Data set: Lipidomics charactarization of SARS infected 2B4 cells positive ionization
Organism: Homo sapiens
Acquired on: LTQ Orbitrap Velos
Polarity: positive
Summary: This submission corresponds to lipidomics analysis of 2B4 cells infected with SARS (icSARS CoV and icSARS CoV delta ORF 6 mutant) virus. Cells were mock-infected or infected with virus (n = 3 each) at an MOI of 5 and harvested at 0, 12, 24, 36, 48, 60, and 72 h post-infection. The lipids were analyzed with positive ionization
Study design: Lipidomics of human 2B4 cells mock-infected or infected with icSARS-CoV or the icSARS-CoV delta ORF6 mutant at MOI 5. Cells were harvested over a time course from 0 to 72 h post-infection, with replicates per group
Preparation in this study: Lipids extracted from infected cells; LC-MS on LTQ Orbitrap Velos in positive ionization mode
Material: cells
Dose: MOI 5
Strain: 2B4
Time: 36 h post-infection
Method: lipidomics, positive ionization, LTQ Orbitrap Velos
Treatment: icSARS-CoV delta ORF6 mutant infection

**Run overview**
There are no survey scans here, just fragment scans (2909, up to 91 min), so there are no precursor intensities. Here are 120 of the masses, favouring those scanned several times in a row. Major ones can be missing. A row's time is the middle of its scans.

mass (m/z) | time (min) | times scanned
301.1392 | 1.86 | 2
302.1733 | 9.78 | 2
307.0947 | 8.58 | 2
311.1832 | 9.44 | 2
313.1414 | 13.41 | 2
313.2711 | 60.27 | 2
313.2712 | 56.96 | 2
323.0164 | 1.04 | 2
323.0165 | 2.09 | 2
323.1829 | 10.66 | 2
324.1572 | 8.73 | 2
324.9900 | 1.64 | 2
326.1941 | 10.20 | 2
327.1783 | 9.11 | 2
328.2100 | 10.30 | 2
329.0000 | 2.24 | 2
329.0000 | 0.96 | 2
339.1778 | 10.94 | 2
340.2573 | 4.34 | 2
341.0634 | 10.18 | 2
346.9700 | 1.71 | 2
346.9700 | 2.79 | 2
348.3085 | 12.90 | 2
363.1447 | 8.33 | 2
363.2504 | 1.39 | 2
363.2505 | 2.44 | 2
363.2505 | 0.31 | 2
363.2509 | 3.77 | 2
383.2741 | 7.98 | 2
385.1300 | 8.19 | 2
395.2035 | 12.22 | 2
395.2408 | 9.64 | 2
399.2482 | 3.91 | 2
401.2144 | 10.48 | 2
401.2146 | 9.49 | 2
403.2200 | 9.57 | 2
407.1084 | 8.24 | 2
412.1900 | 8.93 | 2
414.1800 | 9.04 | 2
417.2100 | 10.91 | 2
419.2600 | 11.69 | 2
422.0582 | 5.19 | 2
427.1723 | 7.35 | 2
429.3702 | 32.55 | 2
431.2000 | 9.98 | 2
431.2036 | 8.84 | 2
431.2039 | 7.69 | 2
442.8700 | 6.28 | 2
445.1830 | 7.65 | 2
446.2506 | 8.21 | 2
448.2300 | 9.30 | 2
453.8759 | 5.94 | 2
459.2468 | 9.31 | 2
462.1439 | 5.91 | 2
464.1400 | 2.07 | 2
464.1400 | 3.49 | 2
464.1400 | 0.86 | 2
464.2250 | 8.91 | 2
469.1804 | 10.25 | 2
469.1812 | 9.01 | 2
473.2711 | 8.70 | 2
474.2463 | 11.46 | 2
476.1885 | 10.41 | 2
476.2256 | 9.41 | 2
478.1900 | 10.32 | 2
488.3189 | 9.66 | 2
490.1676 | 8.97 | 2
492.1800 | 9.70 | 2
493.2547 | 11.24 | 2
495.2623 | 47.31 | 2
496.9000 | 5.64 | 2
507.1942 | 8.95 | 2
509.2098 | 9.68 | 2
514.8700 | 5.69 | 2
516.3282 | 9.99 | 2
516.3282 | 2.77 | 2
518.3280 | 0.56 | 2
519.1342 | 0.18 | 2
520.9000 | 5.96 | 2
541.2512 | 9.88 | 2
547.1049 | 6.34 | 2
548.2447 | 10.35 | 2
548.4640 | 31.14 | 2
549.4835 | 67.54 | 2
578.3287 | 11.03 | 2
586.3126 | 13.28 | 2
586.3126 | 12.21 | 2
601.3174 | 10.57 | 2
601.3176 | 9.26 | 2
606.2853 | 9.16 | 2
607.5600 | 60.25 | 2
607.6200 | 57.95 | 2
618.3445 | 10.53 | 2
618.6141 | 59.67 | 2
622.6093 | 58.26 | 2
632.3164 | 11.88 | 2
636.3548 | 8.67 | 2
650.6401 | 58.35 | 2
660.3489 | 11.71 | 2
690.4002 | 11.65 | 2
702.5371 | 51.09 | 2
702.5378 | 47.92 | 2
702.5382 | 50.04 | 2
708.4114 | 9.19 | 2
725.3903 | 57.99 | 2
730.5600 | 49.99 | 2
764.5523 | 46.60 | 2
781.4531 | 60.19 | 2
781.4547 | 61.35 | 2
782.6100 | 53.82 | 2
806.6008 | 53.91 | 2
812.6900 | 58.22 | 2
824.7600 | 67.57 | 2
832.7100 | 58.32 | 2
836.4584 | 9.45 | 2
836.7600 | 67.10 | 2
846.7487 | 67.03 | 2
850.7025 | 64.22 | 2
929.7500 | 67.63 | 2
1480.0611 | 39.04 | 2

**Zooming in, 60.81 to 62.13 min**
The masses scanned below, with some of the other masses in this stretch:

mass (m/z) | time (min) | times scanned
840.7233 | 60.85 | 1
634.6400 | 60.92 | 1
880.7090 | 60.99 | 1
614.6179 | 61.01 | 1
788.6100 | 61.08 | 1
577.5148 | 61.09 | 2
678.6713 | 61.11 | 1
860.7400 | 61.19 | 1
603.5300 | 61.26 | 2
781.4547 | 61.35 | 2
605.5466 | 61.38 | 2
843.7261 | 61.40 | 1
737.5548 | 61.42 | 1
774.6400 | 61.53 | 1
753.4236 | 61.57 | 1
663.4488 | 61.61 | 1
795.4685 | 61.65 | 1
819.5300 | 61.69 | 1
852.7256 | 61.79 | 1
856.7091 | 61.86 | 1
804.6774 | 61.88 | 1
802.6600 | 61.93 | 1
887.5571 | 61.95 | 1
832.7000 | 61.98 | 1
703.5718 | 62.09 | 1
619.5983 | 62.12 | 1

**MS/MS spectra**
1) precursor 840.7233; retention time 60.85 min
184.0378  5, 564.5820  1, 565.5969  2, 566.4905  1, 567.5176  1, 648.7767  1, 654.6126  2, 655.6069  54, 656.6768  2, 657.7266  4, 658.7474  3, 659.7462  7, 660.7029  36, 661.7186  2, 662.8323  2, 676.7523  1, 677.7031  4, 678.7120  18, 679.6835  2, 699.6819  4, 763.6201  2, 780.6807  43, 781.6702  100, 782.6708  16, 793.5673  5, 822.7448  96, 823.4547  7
Tentatively the lipid HexCer 44:1;O2 (C50H97NO8, [M+H]+).
Peak formulas, by exact mass: m/z 699.6819 C44H91O5+ | m/z 678.7120 C45H92NO2+ | m/z 660.7029 C45H90NO+ | m/z 659.7462 C47H95+ | m/z 184.0378 C11H6NO2+

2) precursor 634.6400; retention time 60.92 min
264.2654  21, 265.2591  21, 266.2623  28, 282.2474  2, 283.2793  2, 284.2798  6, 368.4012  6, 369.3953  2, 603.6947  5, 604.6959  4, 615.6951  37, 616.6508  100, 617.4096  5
Reads as inorganic or metal-containing ion. A better scan would help confirm this.

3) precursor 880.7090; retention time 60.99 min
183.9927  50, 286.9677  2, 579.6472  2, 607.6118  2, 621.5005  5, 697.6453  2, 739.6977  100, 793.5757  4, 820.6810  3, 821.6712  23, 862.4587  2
Probably PC O-44:4, C52H98NO7P, as [M+H]+. A better scan would help confirm this.
Peak formulas, by exact mass: m/z 821.6712 C50H94O6P+ (loss of C2H5NO) | m/z 739.6977 C50H91O3+

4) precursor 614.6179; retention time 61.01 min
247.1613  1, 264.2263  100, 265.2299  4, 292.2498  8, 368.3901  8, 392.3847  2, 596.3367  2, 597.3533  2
Ion formula probably C42H80NO+. A better scan would help confirm this. Some main peaks are unassigned, so the spectrum may be mixed.

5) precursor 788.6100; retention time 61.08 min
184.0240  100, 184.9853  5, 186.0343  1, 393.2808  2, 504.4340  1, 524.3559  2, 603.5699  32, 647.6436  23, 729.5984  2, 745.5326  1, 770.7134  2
Tentatively the lipid PC 36:1 (C44H86NO8P, [M+H]+). A better scan would help confirm this.
Peak formulas, by exact mass: m/z 603.5699 C40H75O3+ | m/z 184.0240 C7H6NO5+

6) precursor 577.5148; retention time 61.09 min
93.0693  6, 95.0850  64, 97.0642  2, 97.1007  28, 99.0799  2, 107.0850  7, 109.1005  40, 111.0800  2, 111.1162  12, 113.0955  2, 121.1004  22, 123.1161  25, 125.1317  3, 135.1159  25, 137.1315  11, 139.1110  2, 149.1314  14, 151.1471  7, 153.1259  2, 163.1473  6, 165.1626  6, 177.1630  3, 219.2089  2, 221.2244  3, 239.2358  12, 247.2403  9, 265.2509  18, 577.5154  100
The ion is C37H69O4+. Class: Glycerolipids.
Peak formulas, by exact mass: m/z 577.5154 precursor | m/z 265.2509 C18H33O+ | m/z 247.2403 C18H31+ | m/z 239.2358 C16H31O+ | m/z 165.1626 C12H21+ | m/z 163.1473 C12H19+ | m/z 151.1471 C11H19+ | m/z 149.1314 C11H17+ | m/z 137.1315 C10H17+ | m/z 135.1159 C10H15+ | m/z 125.1317 C9H17+ | m/z 123.1161 C9H15+ | m/z 121.1004 C9H13+ | m/z 111.1162 C8H15+ | m/z 109.1005 C8H13+ | m/z 107.0850 C8H11+ | m/z 97.1007 C7H13+ | m/z 95.0850 C7H11+ | m/z 93.0693 C7H9+

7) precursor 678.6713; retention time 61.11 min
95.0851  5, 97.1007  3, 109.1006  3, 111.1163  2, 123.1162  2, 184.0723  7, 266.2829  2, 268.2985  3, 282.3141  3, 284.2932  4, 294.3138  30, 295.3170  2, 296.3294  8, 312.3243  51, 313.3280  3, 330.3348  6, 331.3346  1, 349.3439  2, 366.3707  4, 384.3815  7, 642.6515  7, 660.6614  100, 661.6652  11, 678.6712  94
Ion C44H88NO3+, likely [M+H]+ of C44H87NO3; structure open. Class: Sphingolipids.
Peak formulas, by exact mass: m/z 678.6712 precursor | m/z 660.6614 C44H86NO2+ (loss of H2O) | m/z 642.6515 C44H84NO+ (loss of 2 H2O) | m/z 384.3815 C24H50NO2+ | m/z 366.3707 C24H48NO+ | m/z 330.3348 C20H44NO2+ | m/z 312.3243 C20H42NO+ | m/z 296.3294 C20H42N+ | m/z 294.3138 C20H40N+ | m/z 284.2932 C18H38NO+ | m/z 95.0851 C7H11+

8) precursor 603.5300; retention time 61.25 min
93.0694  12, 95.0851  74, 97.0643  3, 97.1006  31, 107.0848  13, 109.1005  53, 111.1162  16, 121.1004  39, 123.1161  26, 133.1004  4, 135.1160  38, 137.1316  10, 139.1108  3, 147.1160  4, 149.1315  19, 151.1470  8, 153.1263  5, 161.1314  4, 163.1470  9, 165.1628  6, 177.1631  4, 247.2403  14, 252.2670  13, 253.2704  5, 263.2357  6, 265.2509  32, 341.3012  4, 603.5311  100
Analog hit: DG 34:1 | [M+H-H2O]+ | delta +26.0157 | +C2H2. Ion formula C39H71O4+. The formula is firmer than the structure.
Peak formulas, by exact mass: m/z 603.5311 precursor | m/z 265.2509 C18H33O+ | m/z 247.2403 C18H31+ | m/z 177.1631 C13H21+ | m/z 165.1628 C12H21+ | m/z 163.1470 C12H19+ | m/z 161.1314 C12H17+ | m/z 151.1470 C11H19+ | m/z 149.1315 C11H17+ | m/z 147.1160 C11H15+ | m/z 137.1316 C10H17+ | m/z 135.1160 C10H15+ | m/z 133.1004 C10H13+ | m/z 123.1161 C9H15+ | m/z 121.1004 C9H13+ | m/z 111.1162 C8H15+ | m/z 109.1005 C8H13+ | m/z 107.0848 C8H11+ | m/z 97.1006 C7H13+ | m/z 95.0851 C7H11+ | m/z 93.0694 C7H9+

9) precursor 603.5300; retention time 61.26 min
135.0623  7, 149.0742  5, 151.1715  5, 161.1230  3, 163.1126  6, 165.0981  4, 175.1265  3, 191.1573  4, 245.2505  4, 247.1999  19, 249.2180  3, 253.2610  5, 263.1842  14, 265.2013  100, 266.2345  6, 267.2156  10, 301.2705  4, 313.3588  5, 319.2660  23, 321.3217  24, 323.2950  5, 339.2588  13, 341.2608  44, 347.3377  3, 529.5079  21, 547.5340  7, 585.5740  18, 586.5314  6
Ion formula probably C39H71O4+. A better scan would help confirm this.

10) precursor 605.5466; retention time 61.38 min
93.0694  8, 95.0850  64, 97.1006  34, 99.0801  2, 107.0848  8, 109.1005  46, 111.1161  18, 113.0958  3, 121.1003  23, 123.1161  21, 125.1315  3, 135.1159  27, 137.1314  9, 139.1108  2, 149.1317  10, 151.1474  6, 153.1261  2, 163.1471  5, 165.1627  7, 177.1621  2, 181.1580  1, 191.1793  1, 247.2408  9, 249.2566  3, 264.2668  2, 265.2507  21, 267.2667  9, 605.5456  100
Ion C39H73O4+, likely [M+H-H2O]+ of C39H74O5; structure open. Class: Glycerolipids.
Peak formulas, by exact mass: m/z 605.5456 precursor | m/z 267.2667 C18H35O+ | m/z 265.2507 C18H33O+ | m/z 249.2566 C18H33+ | m/z 247.2408 C18H31+ | m/z 165.1627 C12H21+ | m/z 163.1471 C12H19+ | m/z 151.1474 C11H19+ | m/z 149.1317 C11H17+ | m/z 137.1314 C10H17+ | m/z 135.1159 C10H15+ | m/z 125.1315 C9H17+ | m/z 123.1161 C9H15+ | m/z 121.1003 C9H13+ | m/z 113.0958 C7H13O+ | m/z 111.1161 C8H15+ | m/z 109.1005 C8H13+ | m/z 107.0848 C8H11+ | m/z 97.1006 C7H13+ | m/z 95.0850 C7H11+ | m/z 93.0694 C7H9+

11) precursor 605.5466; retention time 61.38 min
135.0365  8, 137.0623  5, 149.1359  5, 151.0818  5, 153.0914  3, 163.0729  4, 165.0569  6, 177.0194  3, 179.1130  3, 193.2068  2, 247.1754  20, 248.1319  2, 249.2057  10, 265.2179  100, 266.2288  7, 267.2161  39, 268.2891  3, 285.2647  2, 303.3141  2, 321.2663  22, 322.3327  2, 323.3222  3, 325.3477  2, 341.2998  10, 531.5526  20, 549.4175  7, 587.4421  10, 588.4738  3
The ion is C39H73O4+. A better scan would help confirm this.

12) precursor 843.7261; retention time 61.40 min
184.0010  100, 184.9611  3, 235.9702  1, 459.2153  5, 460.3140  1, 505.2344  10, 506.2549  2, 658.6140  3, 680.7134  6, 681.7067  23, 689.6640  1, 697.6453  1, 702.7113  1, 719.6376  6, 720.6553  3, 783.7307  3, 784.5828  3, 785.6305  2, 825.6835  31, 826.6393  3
Ion formula probably C49H100N2O6P+. A better scan would help confirm this.

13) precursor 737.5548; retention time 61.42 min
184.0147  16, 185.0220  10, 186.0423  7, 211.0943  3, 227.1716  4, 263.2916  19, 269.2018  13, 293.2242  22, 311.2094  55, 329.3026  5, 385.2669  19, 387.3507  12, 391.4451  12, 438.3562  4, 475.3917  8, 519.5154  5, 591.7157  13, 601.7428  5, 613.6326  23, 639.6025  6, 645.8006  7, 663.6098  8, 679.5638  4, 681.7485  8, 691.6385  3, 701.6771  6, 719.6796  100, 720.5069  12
Ion formula probably C42H78N2O6P+. A better scan would help confirm this.

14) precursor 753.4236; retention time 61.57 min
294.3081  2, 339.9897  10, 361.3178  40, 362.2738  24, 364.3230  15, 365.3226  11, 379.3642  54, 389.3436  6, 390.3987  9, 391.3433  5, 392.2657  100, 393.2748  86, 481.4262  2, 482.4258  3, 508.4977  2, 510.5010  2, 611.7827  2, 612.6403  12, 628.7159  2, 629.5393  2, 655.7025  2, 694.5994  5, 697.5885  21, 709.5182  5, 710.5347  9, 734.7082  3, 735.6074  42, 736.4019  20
Precursor loses NH3 to 736.4019. No confident formula. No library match.

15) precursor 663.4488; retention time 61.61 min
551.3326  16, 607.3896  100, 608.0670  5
Likely Tris(2,4-di-tert-butylphenyl)phosphate, CC(C)(C)c1ccc(OP(=O)(Oc2ccc(C(C)(C)C)cc2C(C)(C)C)Oc2ccc(C(C)(C)C)cc2C(C)(C)C)c(C(C)(C)C)c1 (C42H63O4P, [M+H]+). A better scan would help confirm this.
Structure candidates for C42H63O4P [M+H]+, most likely first: Tris(2,4-di-tert-butylphenyl)phosphate, CC(C)(C)c1ccc(OP(=O)(Oc2ccc(C(C)(C)C)cc2C(C)(C)C)Oc2ccc(C(C)(C)C)cc2C(C)(C)C)c(C(C)(C)C)c1 (74%) | tris(3,5-ditert-butylphenyl) phosphate, CC(C)(C)c1cc(OP(=O)(Oc2cc(C(C)(C)C)cc(C(C)(C)C)c2)Oc2cc(C(C)(C)C)cc(C(C)(C)C)c2)cc(C(C)(C)C)c1 (4%) | not listed (22%)
Peak formulas, by exact mass: m/z 607.3896 C38H56O4P+ (loss of C4H8)

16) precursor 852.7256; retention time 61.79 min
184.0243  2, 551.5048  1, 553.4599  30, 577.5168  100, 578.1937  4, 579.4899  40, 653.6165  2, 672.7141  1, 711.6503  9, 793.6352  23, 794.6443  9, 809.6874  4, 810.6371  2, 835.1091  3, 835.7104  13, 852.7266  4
Ion formula probably C51H98NO8+.
Peak formulas, by exact mass: m/z 852.7266 precursor | m/z 809.6874 C49H93O8+ (loss of C2H5N) | m/z 794.6443 C47H88NO8+ (loss of C4H10) | m/z 711.6503 C44H87O6+ | m/z 579.4899 C36H67O5+ | m/z 577.5168 C37H69O4+

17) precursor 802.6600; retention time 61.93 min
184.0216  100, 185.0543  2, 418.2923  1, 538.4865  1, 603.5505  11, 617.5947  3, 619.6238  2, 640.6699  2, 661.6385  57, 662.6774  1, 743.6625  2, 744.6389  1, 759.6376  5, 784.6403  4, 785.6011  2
Ion formula probably C46H93NO7P+. A better scan would help confirm this. Some main peaks are unassigned, so the spectrum may be mixed.

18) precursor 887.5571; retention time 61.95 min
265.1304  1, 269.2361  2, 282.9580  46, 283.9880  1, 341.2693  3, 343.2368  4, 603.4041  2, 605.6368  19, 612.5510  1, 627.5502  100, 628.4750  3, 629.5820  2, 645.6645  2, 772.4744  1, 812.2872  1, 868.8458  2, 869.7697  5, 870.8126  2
Tentatively the lipid PI 38:4 (C47H83O13P, [M+H]+). A better scan would help confirm this.

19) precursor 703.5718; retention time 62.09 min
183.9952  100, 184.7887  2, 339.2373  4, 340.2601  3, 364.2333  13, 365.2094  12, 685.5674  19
Candidate ion formulas, none certain: C39H80N2O6P+, score 0.15. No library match.

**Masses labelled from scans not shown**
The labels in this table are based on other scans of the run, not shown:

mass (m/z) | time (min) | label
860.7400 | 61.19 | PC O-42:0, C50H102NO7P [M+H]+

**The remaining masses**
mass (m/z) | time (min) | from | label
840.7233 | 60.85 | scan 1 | tentatively HexCer 44:1;O2, C50H97NO8 [M+H]+
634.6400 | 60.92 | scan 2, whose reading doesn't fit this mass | unassigned
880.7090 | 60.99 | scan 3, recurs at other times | likely PC O-44:4, C52H98NO7P [M+H]+ (perhaps background, or a peak's tail)
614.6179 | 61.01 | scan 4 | tentatively C42H80NO+ (the spectrum may be mixed)
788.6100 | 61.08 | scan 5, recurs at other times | tentatively PC 36:1, C44H86NO8P [M+H]+ (perhaps background, or a peak's tail)
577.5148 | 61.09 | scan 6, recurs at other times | C37H69O4+ (perhaps background, or a peak's tail)
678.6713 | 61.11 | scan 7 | probably C44H87NO3 [M+H]+
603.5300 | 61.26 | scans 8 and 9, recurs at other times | C39H71O4+ (perhaps background, or a peak's tail)
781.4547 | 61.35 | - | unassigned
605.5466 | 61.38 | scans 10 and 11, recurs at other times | probably C39H74O5 [M+H-H2O]+ (perhaps background, or a peak's tail)
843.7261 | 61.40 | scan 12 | tentatively C49H100N2O6P+
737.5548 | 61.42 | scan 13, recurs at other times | tentatively C42H78N2O6P+ (perhaps background, or a peak's tail)
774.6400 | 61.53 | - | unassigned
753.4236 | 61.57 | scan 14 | unassigned
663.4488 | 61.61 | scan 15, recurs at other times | likely Tris(2,4-di-tert-butylphenyl)phosphate, C42H63O4P [M+H]+, usually a lab contaminant (perhaps background, or a peak's tail)
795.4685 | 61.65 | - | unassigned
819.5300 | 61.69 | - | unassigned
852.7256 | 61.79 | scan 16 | tentatively C51H98NO8+
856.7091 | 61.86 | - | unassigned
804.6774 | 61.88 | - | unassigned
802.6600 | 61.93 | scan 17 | tentatively C46H93NO7P+ (the spectrum may be mixed)
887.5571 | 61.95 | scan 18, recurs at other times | tentatively PI 38:4, C47H83O13P [M+H]+ (perhaps background, or a peak's tail)
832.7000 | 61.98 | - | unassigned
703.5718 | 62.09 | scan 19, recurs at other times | unassigned (perhaps background, or a peak's tail)
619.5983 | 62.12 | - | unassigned